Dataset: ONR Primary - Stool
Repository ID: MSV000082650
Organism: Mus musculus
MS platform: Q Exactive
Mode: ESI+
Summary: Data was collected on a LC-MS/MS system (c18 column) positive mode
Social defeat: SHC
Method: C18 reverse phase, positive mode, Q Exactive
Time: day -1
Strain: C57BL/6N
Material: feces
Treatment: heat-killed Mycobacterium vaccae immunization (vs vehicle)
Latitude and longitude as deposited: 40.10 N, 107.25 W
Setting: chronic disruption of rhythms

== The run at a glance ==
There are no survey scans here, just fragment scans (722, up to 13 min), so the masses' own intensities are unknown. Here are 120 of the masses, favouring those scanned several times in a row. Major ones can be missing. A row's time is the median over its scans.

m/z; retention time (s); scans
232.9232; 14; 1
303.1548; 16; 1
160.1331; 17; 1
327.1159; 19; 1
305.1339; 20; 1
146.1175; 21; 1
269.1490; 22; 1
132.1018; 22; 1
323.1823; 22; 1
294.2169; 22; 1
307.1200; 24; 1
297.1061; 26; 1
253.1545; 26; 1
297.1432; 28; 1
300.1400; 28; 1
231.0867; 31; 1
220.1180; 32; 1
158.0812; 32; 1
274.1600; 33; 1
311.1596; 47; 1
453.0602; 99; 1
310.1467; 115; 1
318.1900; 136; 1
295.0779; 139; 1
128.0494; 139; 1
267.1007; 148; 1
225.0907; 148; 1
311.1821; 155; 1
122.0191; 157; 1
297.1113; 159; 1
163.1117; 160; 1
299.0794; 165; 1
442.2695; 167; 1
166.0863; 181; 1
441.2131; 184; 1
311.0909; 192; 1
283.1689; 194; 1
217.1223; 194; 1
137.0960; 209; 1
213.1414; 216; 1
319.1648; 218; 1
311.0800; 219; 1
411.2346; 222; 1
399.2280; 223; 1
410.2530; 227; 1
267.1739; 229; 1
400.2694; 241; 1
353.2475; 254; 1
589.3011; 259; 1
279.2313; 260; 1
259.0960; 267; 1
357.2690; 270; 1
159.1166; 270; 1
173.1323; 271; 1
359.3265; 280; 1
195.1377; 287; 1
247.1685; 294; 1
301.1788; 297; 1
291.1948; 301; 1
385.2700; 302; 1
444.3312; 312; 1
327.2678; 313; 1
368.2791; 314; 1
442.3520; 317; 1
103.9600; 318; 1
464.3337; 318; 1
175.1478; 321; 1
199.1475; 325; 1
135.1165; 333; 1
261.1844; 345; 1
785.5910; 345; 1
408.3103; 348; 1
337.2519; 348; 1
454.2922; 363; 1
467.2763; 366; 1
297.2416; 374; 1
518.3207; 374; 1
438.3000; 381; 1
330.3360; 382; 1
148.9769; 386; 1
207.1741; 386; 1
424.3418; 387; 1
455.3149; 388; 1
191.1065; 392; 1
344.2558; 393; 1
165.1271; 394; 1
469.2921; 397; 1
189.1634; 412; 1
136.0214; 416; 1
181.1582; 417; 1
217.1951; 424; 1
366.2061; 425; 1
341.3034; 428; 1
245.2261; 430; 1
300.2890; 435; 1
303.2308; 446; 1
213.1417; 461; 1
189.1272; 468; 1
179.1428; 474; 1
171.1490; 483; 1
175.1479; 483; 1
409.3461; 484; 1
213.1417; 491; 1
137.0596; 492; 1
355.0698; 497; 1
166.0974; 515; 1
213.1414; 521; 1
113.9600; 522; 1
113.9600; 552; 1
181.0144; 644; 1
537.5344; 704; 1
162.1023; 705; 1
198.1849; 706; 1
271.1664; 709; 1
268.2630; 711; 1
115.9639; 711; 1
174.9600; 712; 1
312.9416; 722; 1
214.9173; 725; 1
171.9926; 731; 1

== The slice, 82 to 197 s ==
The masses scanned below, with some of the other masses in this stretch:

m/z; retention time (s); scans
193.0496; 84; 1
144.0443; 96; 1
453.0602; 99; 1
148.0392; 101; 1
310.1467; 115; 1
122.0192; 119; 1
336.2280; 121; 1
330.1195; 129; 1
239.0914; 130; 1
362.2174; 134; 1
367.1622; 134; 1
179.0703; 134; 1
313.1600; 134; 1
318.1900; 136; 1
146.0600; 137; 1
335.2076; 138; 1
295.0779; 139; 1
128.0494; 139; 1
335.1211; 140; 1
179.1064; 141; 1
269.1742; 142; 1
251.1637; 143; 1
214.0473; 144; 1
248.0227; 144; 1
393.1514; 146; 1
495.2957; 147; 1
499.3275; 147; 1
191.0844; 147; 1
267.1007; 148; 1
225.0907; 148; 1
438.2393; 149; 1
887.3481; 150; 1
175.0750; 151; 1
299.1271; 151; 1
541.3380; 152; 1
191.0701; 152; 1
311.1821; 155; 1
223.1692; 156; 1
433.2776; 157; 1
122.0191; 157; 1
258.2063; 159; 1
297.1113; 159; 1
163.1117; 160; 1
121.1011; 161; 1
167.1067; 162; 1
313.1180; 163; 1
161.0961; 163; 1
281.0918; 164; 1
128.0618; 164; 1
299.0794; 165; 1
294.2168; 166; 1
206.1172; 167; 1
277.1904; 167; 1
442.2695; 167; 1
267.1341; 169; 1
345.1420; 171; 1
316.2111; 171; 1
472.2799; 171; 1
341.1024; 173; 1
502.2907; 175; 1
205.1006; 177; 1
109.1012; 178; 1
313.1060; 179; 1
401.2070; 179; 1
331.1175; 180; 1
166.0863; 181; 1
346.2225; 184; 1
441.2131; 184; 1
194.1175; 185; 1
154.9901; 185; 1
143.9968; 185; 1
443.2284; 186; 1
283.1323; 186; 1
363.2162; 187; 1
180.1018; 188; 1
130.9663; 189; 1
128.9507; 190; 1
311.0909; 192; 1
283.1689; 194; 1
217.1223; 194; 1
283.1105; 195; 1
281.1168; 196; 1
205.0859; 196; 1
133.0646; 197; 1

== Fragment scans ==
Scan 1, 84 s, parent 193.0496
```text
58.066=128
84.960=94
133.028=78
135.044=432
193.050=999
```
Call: Composition C10H9O4+; not identified further.
Assigned peaks:
193.050 = C10H9O4+ precursor
135.044 = C8H7O2+ (C2H2O2 lost)
133.028 = C8H5O2+ (C2H4O2 lost)
Possible structures for C10H8O4 [M+H]+ (probability):
Isoscopoletin, COc1cc2oc(=O)ccc2cc1O 0.06
COc1ccc2ccc(=O)oc2c1O 0.05
something else 0.89

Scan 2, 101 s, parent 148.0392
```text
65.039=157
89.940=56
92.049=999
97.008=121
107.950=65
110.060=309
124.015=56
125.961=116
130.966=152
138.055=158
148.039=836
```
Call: Composition C8H6NO2+; not identified further.
Assigned peaks:
148.039 = C8H6NO2+ precursor
92.049 = C6H6N+ (C2O2 lost)
65.039 = C5H5+ (C3HNO2 lost)
Possible structures for C8H7NO3 [M+H-H2O]+ (probability):
Formylanthranilic acid, O=CNc1ccccc1C(=O)O 0.24
Isatinic acid, Nc1ccccc1C(=O)C(=O)O 0.03
something else 0.73

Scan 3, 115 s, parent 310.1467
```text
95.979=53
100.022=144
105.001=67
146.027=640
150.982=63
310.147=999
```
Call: C16H24NO3S+; most likely C16H23NO3S as [M+H]+. No structure assigned.
Assigned peaks:
310.147 = C16H24NO3S+ precursor
146.027 = C5H8NO2S+
105.001 = C3H5O2S+
100.022 = C4H6NS+
Possible structures for C16H23NO3S [M+H]+ (probability):
CCC(C)(C)c1ccc(OCC2NC(C(=O)O)CS2)cc1 0.16
Cc1ccc(C(C)(C)C)c(OCC2NC(C(=O)O)CS2)c1 0.04
something else 0.80

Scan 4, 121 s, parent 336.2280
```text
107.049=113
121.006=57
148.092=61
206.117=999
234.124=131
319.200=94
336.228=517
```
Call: C18H30N3O3+; most likely C18H29N3O3 as [M+H]+. No structure assigned.
Assigned peaks:
336.228 = C18H30N3O3+ precursor
319.200 = C18H27N2O3+ (NH3 lost)
234.124 = C12H16N3O2+
206.117 = C12H16NO2+
107.049 = C7H7O+
Possible structures for C18H29N3O3 [M+H]+ (probability):
CC(=O)NCCCCNCCCNC(=O)CCc1ccc(O)cc1 (in silico) 0.22
something else 0.78

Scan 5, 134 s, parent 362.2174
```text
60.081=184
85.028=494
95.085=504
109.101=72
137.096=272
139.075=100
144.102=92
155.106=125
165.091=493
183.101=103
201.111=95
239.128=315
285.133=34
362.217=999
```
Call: Lipid CAR 10:1;O3 (C17H31NO7, [M+H]+); chains and positions are not fixed.
Assigned peaks:
362.217 = C17H32NO7+ precursor
285.133 = C14H21O6+
201.111 = C10H17O4+
183.101 = C10H15O3+
165.091 = C10H13O2+
155.106 = C9H15O2+
144.102 = C7H14NO2+
139.075 = C8H11O2+
137.096 = C9H13O+
109.101 = C8H13+
95.085 = C7H11+
85.028 = C4H5O2+
60.081 = C3H10N+

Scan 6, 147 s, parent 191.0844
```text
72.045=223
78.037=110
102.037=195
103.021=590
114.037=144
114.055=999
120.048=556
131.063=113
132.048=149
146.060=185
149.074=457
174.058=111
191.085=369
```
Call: C7H15N2O2S+; most likely C7H14N2O2S as [M+H]+. No structure assigned.
Assigned peaks:
191.085 = C7H15N2O2S+ precursor
174.058 = C7H12NO2S+ (NH3 lost)
149.074 = C5H13N2OS+ (C2H2O lost)
132.048 = C5H10NOS+ (C2H5NO lost)
131.063 = C5H11N2S+ (C2H4O2 lost)
120.048 = C4H10NOS+ (C3H5NO lost)
114.055 = C5H8NO2+ (C2H7NS lost)
114.037 = C5H8NS+ (C2H7NO2 lost)
103.021 = C4H7OS+ (C3H8N2O lost)
102.037 = C4H8NS+ (C3H7NO2 lost)
78.037 = C2H8NS+
72.045 = C3H6NO+
Possible structures for C7H14N2O2S [M+H]+ (probability):
S-[2-(3-aminopropanoylamino)ethyl] ethanethioate, CC(=O)SCCNC(=O)CCN 0.38
CC(=O)NCCC(=O)SCCN (in silico) 0.04
something else 0.58

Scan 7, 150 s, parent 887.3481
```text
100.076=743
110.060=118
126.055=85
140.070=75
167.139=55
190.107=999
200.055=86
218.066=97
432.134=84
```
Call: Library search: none. Formula: undetermined. By mass alone: 126.055 C6H8NO2+, 110.060 C6H8NO+, 100.076 C5H10NO+.

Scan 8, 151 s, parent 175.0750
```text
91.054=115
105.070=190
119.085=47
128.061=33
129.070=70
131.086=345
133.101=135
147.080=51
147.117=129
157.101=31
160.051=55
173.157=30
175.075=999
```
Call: Composition C11H11O2+; not identified further.
Assigned peaks:
175.075 = C11H11O2+ precursor
160.051 = C10H8O2+•
147.080 = C10H11O+ (CO lost)
131.086 = C10H11+ (CO2 lost)
129.070 = C10H9+ (CH2O2 lost)
119.085 = C9H11+ (C2O2 lost)
105.070 = C8H9+ (C3H2O2 lost)
91.054 = C7H7+ (C4H4O2 lost)

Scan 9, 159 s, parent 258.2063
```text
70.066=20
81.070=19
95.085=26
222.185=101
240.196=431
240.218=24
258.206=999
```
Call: C14H28NO3+; most likely C14H27NO3 as [M+H]+. No structure assigned.
Assigned peaks:
258.206 = C14H28NO3+ precursor
240.196 = C14H26NO2+ (H2O lost)
222.185 = C14H24NO+ (2 H2O lost)
95.085 = C7H11+
81.070 = C6H9+
70.066 = C4H8N+
Possible structures for C14H27NO3 [M+H]+ (probability):
CC1NC(CCCCCCCC(=O)O)CCC1O 0.21
something else 0.79

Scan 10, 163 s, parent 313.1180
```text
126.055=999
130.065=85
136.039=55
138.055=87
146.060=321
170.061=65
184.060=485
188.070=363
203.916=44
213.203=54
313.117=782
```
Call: Tentatively Calipyridone C, Cc1cc(O)cc(=O)n1C(Cc1c[nH]c2ccccc12)C(=O)O (C17H16N2O4, [M+H]+).
Assigned peaks:
313.117 = C17H17N2O4+ precursor
188.070 = C11H10NO2+
184.060 = C8H10NO4+
146.060 = C9H8NO+
138.055 = C7H8NO2+
136.039 = C7H6NO2+
130.065 = C9H8N+
126.055 = C6H8NO2+
Possible structures for C17H16N2O4 [M+H]+ (probability):
Calipyridone C, Cc1cc(O)cc(=O)n1C(Cc1c[nH]c2ccccc12)C(=O)O 0.51
something else 0.49

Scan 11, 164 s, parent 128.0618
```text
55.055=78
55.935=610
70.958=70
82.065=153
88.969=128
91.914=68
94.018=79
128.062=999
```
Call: Reads as inorganic or metal-containing ion. This scan alone may not settle the call.

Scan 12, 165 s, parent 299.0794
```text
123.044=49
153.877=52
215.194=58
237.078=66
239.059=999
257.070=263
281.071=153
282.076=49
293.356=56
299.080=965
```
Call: Reads as metal adduct ion.

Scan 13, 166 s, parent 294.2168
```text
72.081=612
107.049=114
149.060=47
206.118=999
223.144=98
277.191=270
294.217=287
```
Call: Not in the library, but it fragments like a known compound (NCCCCNCCCNC(=O)C=Cc1ccccc1) offset by +18.0106 = +H2O. (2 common, 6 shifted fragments) That gives C16H28N3O2+. Reads as water added: a hydrated form, or a less dehydrated ion of the same compound. Treat the relationship as a lead only.
Assigned peaks:
294.217 = C16H28N3O2+ precursor
277.191 = C16H25N2O2+ (NH3 lost)
223.144 = C12H19N2O2+ (C4H9N lost)
206.118 = C12H16NO2+ (C4H12N2 lost)
149.060 = C9H9O2+
72.081 = C4H10N+

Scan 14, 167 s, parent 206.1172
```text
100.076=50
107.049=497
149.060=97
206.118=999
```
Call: Composition C12H16NO2+; not identified further.
Assigned peaks:
206.118 = C12H16NO2+ precursor
149.060 = C9H9O2+ (C3H7N lost)
107.049 = C7H7O+ (C5H9NO lost)
100.076 = C5H10NO+

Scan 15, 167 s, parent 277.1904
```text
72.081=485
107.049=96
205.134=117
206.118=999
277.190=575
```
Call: Ion formula probably C16H25N2O2+.
Assigned peaks:
277.190 = C16H25N2O2+ precursor
206.118 = C12H16NO2+ (C4H9N lost)
205.134 = C12H17N2O+ (C4H8O lost)
107.049 = C7H7O+
72.081 = C4H10N+
Possible structures for C16H24N2O2 [M+H]+ (probability):
O=C(CCc1ccc(O)cc1)NCCCN1CCCC1 (in silico) 0.14
something else 0.86

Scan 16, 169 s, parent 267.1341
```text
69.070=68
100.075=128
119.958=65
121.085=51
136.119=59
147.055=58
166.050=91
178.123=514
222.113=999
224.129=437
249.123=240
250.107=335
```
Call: Ion formula probably C13H19N2O4+.
Assigned peaks:
250.107 = C13H16NO4+ (NH3 lost)
249.123 = C13H17N2O3+ (H2O lost)
224.129 = C12H18NO3+ (HNCO lost)
222.113 = C12H16NO3+ (CH3NO lost)
178.123 = C11H16NO+ (C2H3NO3 lost)
166.050 = C8H8NO3+
147.055 = C8H7N2O+
121.085 = C5H13O3+
100.075 = C5H10NO+
69.070 = C5H9+

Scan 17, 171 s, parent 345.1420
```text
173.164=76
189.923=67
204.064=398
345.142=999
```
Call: C16H22N2NaO5+; most likely C16H22N2O5 as [M+Na]+. No structure assigned.
Assigned peaks:
345.142 = C16H22N2NaO5+ precursor
204.064 = C9H11NNaO3+

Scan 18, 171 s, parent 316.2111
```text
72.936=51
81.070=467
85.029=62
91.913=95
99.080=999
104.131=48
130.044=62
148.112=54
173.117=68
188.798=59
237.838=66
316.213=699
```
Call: Composition C16H30NO5+; not identified further.
Assigned peaks:
316.213 = C16H30NO5+ precursor
173.117 = C9H17O3+
148.112 = C10H14N+
99.080 = C6H11O+
85.029 = C4H5O2+
81.070 = C6H9+

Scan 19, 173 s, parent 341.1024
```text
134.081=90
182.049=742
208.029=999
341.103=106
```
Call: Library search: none. Formula: undetermined. By mass alone: 134.081 C5H12NO3+.

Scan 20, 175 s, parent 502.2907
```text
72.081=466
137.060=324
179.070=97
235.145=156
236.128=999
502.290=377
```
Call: C27H40N3O6+; most likely C27H39N3O6 as [M+H]+. No structure assigned. Likely class: Phenols.
Assigned peaks:
502.290 = C27H40N3O6+ precursor
236.128 = C13H18NO3+
235.145 = C13H19N2O2+
179.070 = C10H11O3+
137.060 = C8H9O2+
72.081 = C4H10N+
Possible structures for C27H39N3O6 [M+H]+ (probability):
COc1cc(CCC(=O)NCCCCNCCCNC(=O)CCc2ccc(O)c(OC)c2)ccc1O (in silico) 0.16
COc1ccc(CCC(=O)NCCCCNCCCNC(=O)CCc2ccc(OC)c(O)c2)cc1O (in silico) 0.03
something else 0.81

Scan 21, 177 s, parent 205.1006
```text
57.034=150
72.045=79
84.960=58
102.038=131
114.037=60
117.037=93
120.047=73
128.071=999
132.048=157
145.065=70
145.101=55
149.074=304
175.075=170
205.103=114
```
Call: C8H17N2O2S+; most likely C8H16N2O2S as [M+H]+. No structure assigned.
Assigned peaks:
205.103 = C8H17N2O2S+ precursor
149.074 = C5H13N2OS+ (C3H4O lost)
132.048 = C5H10NOS+ (C3H7NO lost)
128.071 = C6H10NO2+ (C2H7NS lost)
120.047 = C4H10NOS+ (C4H7NO lost)
117.037 = C5H9OS+ (C3H8N2O lost)
114.037 = C5H8NS+ (C3H9NO2 lost)
102.038 = C4H8NS+
72.045 = C3H6NO+
57.034 = C3H5O+
Possible structures for C8H16N2O2S [M+H]+ (probability):
CCC(=O)NCCC(=O)NCCS (in silico) 0.10
something else 0.90

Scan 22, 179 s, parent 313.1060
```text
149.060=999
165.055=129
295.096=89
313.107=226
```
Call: C18H17O5+; most likely C18H16O5 as [M+H]+. No structure assigned.
Assigned peaks:
313.107 = C18H17O5+ precursor
295.096 = C18H15O4+ (H2O lost)
165.055 = C9H9O3+
149.060 = C9H9O2+

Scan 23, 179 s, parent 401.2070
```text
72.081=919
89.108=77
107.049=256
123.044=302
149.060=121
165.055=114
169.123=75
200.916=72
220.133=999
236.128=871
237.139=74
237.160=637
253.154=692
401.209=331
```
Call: C22H29N2O5+; most likely C22H28N2O5 as [M+H]+. No structure assigned.
Assigned peaks:
401.209 = C22H29N2O5+ precursor
253.154 = C13H21N2O3+
237.160 = C13H21N2O2+
237.139 = C16H17N2+
236.128 = C13H18NO3+
220.133 = C13H18NO2+
169.123 = C10H17O2+
165.055 = C9H9O3+
149.060 = C9H9O2+
123.044 = C7H7O2+
107.049 = C7H7O+
89.108 = C4H13N2+
72.081 = C4H10N+
Possible structures for C22H28N2O5 [M+H]+ (probability):
O=C(CCc1ccc(O)cc1)NCCCCNC(=O)CCc1ccc(O)c(O)c1 (in silico) 0.21
something else 0.79

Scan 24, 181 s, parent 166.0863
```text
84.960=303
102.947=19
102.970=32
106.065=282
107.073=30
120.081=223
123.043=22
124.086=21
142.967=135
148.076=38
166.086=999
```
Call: C9H12NO2+; most likely C9H11NO2 as [M+H]+. No structure assigned.
Assigned peaks:
166.086 = C9H12NO2+ precursor
148.076 = C9H10NO+ (H2O lost)
123.043 = C7H7O2+ (C2H5N lost)
120.081 = C8H10N+ (CH2O2 lost)
106.065 = C7H8N+ (C2H4O2 lost)
Possible structures for C9H11NO2 [M+H]+ (probability):
3-(4-Aminophenyl)propionic acid, Nc1ccc(CCC(=O)O)cc1 0.42
3-(3-aminophenyl)propanoic acid, Nc1cccc(CCC(=O)O)c1 0.03
something else 0.55

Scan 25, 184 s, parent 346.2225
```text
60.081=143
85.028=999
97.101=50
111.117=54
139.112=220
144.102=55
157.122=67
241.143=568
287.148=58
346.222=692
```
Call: Level 3: CAR 10:1;O2 | C17H31NO6 | [M+H]+.
Assigned peaks:
346.222 = C17H32NO6+ precursor
287.148 = C14H23O6+ (C3H9N lost)
241.143 = C13H21O4+
157.122 = C9H17O2+
144.102 = C7H14NO2+
139.112 = C9H15O+
111.117 = C8H15+
97.101 = C7H13+
85.028 = C4H5O2+
60.081 = C3H10N+

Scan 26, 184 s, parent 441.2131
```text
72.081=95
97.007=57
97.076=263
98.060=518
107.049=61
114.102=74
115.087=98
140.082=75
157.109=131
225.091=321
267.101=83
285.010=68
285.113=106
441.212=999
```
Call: C23H29N4O5+; most likely C23H28N4O5 as [M+H]+. No structure assigned.
Assigned peaks:
441.212 = C23H29N4O5+ precursor
285.113 = C17H17O4+
267.101 = C17H15O3+
225.091 = C15H13O2+
157.109 = C6H13N4O+
140.082 = C6H10N3O+
115.087 = C5H11N2O+
114.102 = C5H12N3+
107.049 = C7H7O+
98.060 = C5H8NO+
97.076 = C5H9N2+
72.081 = C4H10N+
Possible structures for C23H28N4O5 [M+H]+ (probability):
N=C(N)NCCCCNC(=O)C1c2cc(CCC(=O)O)ccc2OC1c1ccc(O)cc1 (in silico) 0.13
N=C(N)NCCCCNC(=O)C1C(c2ccc(O)cc2)C(C(=O)O)C1c1ccc(O)cc1 (in silico) 0.03
something else 0.84

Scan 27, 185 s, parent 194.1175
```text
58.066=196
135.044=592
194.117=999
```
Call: Tentatively (4-carboxyphenyl)methyl-trimethylazanium, C[N+](C)(C)Cc1ccc(C(=O)O)cc1 (C11H16NO2, [M]+).
Assigned peaks:
194.117 = C11H16NO2+ precursor
135.044 = C8H7O2+ (C3H9N lost)
58.066 = C3H8N+
Possible structures for C11H16NO2 [M]+ (probability):
(4-carboxyphenyl)methyl-trimethylazanium, C[N+](C)(C)Cc1ccc(C(=O)O)cc1 0.58
(3-carboxyphenyl)methyl-trimethylazanium, C[N+](C)(C)Cc1cccc(C(=O)O)c1 0.06
something else 0.36

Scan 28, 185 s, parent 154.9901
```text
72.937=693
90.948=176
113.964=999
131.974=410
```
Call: Reads as inorganic or metal-containing ion.

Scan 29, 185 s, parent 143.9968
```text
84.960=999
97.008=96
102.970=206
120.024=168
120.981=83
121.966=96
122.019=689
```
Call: Reads as inorganic or metal-containing ion. This scan alone may not settle the call.

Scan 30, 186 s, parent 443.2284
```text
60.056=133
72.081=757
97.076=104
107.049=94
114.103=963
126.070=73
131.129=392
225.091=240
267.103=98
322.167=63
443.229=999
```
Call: C23H31N4O5+; most likely C23H30N4O5 as [M+H]+. No structure assigned.
Assigned peaks:
443.229 = C23H31N4O5+ precursor
267.103 = C20H13N+•
225.091 = C15H13O2+
131.129 = C5H15N4+
114.103 = C5H12N3+
107.049 = C7H7O+
97.076 = C5H9N2+
72.081 = C4H10N+

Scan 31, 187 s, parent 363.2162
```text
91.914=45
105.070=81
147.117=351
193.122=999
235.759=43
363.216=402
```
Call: C21H31O5+; most likely C21H30O5 as [M+H]+. No structure assigned.
Assigned peaks:
363.216 = C21H31O5+ precursor
193.122 = C12H17O2+
147.117 = C11H15+
105.070 = C8H9+

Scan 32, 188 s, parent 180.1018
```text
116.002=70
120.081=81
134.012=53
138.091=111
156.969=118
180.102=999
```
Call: Composition C10H14NO2+; not identified further.

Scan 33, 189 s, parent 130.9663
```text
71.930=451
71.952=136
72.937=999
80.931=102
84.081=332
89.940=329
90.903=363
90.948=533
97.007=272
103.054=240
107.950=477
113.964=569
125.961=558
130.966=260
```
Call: Reads as inorganic or metal-containing ion.

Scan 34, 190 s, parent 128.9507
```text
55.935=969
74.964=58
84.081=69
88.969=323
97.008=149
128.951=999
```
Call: Probably not a sample metabolite as such: iron adduct ion, FeC2H3NO2+. This scan alone may not settle the call.

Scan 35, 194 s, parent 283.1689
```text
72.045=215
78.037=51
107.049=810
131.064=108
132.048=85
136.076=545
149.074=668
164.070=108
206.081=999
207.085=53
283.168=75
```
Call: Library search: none. Formula: undetermined. By mass alone: 107.049 C7H7O+, 72.045 C3H6NO+.

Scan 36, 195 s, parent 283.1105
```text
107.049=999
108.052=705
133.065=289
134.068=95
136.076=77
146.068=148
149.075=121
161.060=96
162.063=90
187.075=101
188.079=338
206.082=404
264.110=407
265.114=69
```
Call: C13H19N2O3S+; most likely C13H18N2O3S as [M+H]+. No structure assigned. This scan alone may not settle the call.
Assigned peaks:
206.082 = C11H12NO3+ (C2H7NS lost)
187.075 = C12H11O2+
161.060 = C10H9O2+
149.075 = C5H13N2OS+
136.076 = C8H10NO+
133.065 = C9H9O+
107.049 = C7H7O+
Possible structures for C13H18N2O3S [M+H]+ (probability):
O=C(CCN=C(O)Cc1ccc(O)cc1)NCCS (in silico) 0.11
something else 0.89

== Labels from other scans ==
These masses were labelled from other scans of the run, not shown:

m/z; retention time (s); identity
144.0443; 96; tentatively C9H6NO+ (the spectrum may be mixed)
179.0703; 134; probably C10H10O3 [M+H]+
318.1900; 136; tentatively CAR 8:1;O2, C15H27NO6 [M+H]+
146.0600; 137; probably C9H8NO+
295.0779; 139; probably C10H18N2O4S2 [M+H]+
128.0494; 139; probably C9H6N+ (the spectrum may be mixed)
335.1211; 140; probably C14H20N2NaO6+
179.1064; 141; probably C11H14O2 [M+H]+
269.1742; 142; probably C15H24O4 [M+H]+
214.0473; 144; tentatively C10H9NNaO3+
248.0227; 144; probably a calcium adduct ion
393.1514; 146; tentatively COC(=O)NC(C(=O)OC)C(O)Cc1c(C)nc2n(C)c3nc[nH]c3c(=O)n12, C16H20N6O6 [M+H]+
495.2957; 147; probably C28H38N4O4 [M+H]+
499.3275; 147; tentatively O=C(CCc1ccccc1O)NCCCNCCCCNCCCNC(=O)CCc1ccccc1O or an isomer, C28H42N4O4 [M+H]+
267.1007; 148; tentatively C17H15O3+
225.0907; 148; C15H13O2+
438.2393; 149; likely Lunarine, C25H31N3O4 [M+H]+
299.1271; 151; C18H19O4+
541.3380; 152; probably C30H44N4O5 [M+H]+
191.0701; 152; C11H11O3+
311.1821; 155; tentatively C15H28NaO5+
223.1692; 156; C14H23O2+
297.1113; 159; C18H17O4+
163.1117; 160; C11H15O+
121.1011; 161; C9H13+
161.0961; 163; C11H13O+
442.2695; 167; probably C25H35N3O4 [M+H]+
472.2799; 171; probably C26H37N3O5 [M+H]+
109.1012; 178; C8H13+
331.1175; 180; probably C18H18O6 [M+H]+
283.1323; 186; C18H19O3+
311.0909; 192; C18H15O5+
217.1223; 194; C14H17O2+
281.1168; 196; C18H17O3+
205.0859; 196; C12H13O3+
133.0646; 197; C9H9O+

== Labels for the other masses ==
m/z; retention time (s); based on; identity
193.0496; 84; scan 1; C10H9O4+
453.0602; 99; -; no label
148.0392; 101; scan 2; C8H6NO2+
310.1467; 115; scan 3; probably C16H23NO3S [M+H]+
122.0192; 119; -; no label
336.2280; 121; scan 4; probably C18H29N3O3 [M+H]+
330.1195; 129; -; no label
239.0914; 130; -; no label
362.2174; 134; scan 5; CAR 10:1;O3, C17H31NO7 [M+H]+
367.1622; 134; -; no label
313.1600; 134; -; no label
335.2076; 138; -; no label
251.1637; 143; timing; probably [M+H-H2O]+ of the molecule that gives 269.1742 (C15H24O4)
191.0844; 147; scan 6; probably C7H14N2O2S [M+H]+
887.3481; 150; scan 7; no label
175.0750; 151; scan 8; C11H11O2+
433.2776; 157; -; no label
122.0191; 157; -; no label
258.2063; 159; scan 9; probably C14H27NO3 [M+H]+
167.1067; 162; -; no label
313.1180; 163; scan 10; tentatively Calipyridone C, C17H16N2O4 [M+H]+
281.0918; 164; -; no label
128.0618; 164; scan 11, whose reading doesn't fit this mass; no label
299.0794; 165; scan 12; probably a metal adduct ion
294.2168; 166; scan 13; C16H28N3O2+
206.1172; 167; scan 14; C12H16NO2+
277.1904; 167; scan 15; tentatively C16H25N2O2+
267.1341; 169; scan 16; tentatively C13H19N2O4+
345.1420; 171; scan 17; probably C16H22N2O5 [M+Na]+
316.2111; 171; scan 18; C16H30NO5+
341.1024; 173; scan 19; no label
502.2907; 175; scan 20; probably C27H39N3O6 [M+H]+
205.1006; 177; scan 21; probably C8H16N2O2S [M+H]+
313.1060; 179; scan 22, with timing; probably [M+H-H2O]+ of the molecule that gives 331.1175 (C18H18O6)
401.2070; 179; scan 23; probably C22H28N2O5 [M+H]+
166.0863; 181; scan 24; probably C9H11NO2 [M+H]+
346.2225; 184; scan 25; CAR 10:1;O2, C17H31NO6 [M+H]+
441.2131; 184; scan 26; probably C23H28N4O5 [M+H]+
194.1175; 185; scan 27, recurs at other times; tentatively (4-carboxyphenyl)methyl-trimethylazanium, C11H16NO2 [M]+, usually a lab contaminant (perhaps background, or a peak's tail)
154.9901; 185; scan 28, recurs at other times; probably an inorganic or metal-containing ion (perhaps background, or a peak's tail)
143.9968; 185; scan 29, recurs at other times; probably an inorganic or metal-containing ion (perhaps background, or a peak's tail)
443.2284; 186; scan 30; probably C23H30N4O5 [M+H]+
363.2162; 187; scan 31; probably C21H30O5 [M+H]+
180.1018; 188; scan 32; probably C10H14NO2+
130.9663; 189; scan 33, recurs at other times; probably an inorganic or metal-containing ion (perhaps background, or a peak's tail)
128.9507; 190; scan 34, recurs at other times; probably an iron adduct ion (perhaps background, or a peak's tail)
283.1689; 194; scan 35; no label
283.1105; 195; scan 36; probably C13H18N2O3S [M+H]+

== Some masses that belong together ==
- At 142 s, 2 masses probably come from one molecule, C15H24O4: 269.1742 [M+H]+ and 251.1637 [M+H-H2O]+.
- At 180 s, 2 masses probably come from one molecule, C18H18O6: 331.1175 [M+H]+ and 313.1060 [M+H-H2O]+.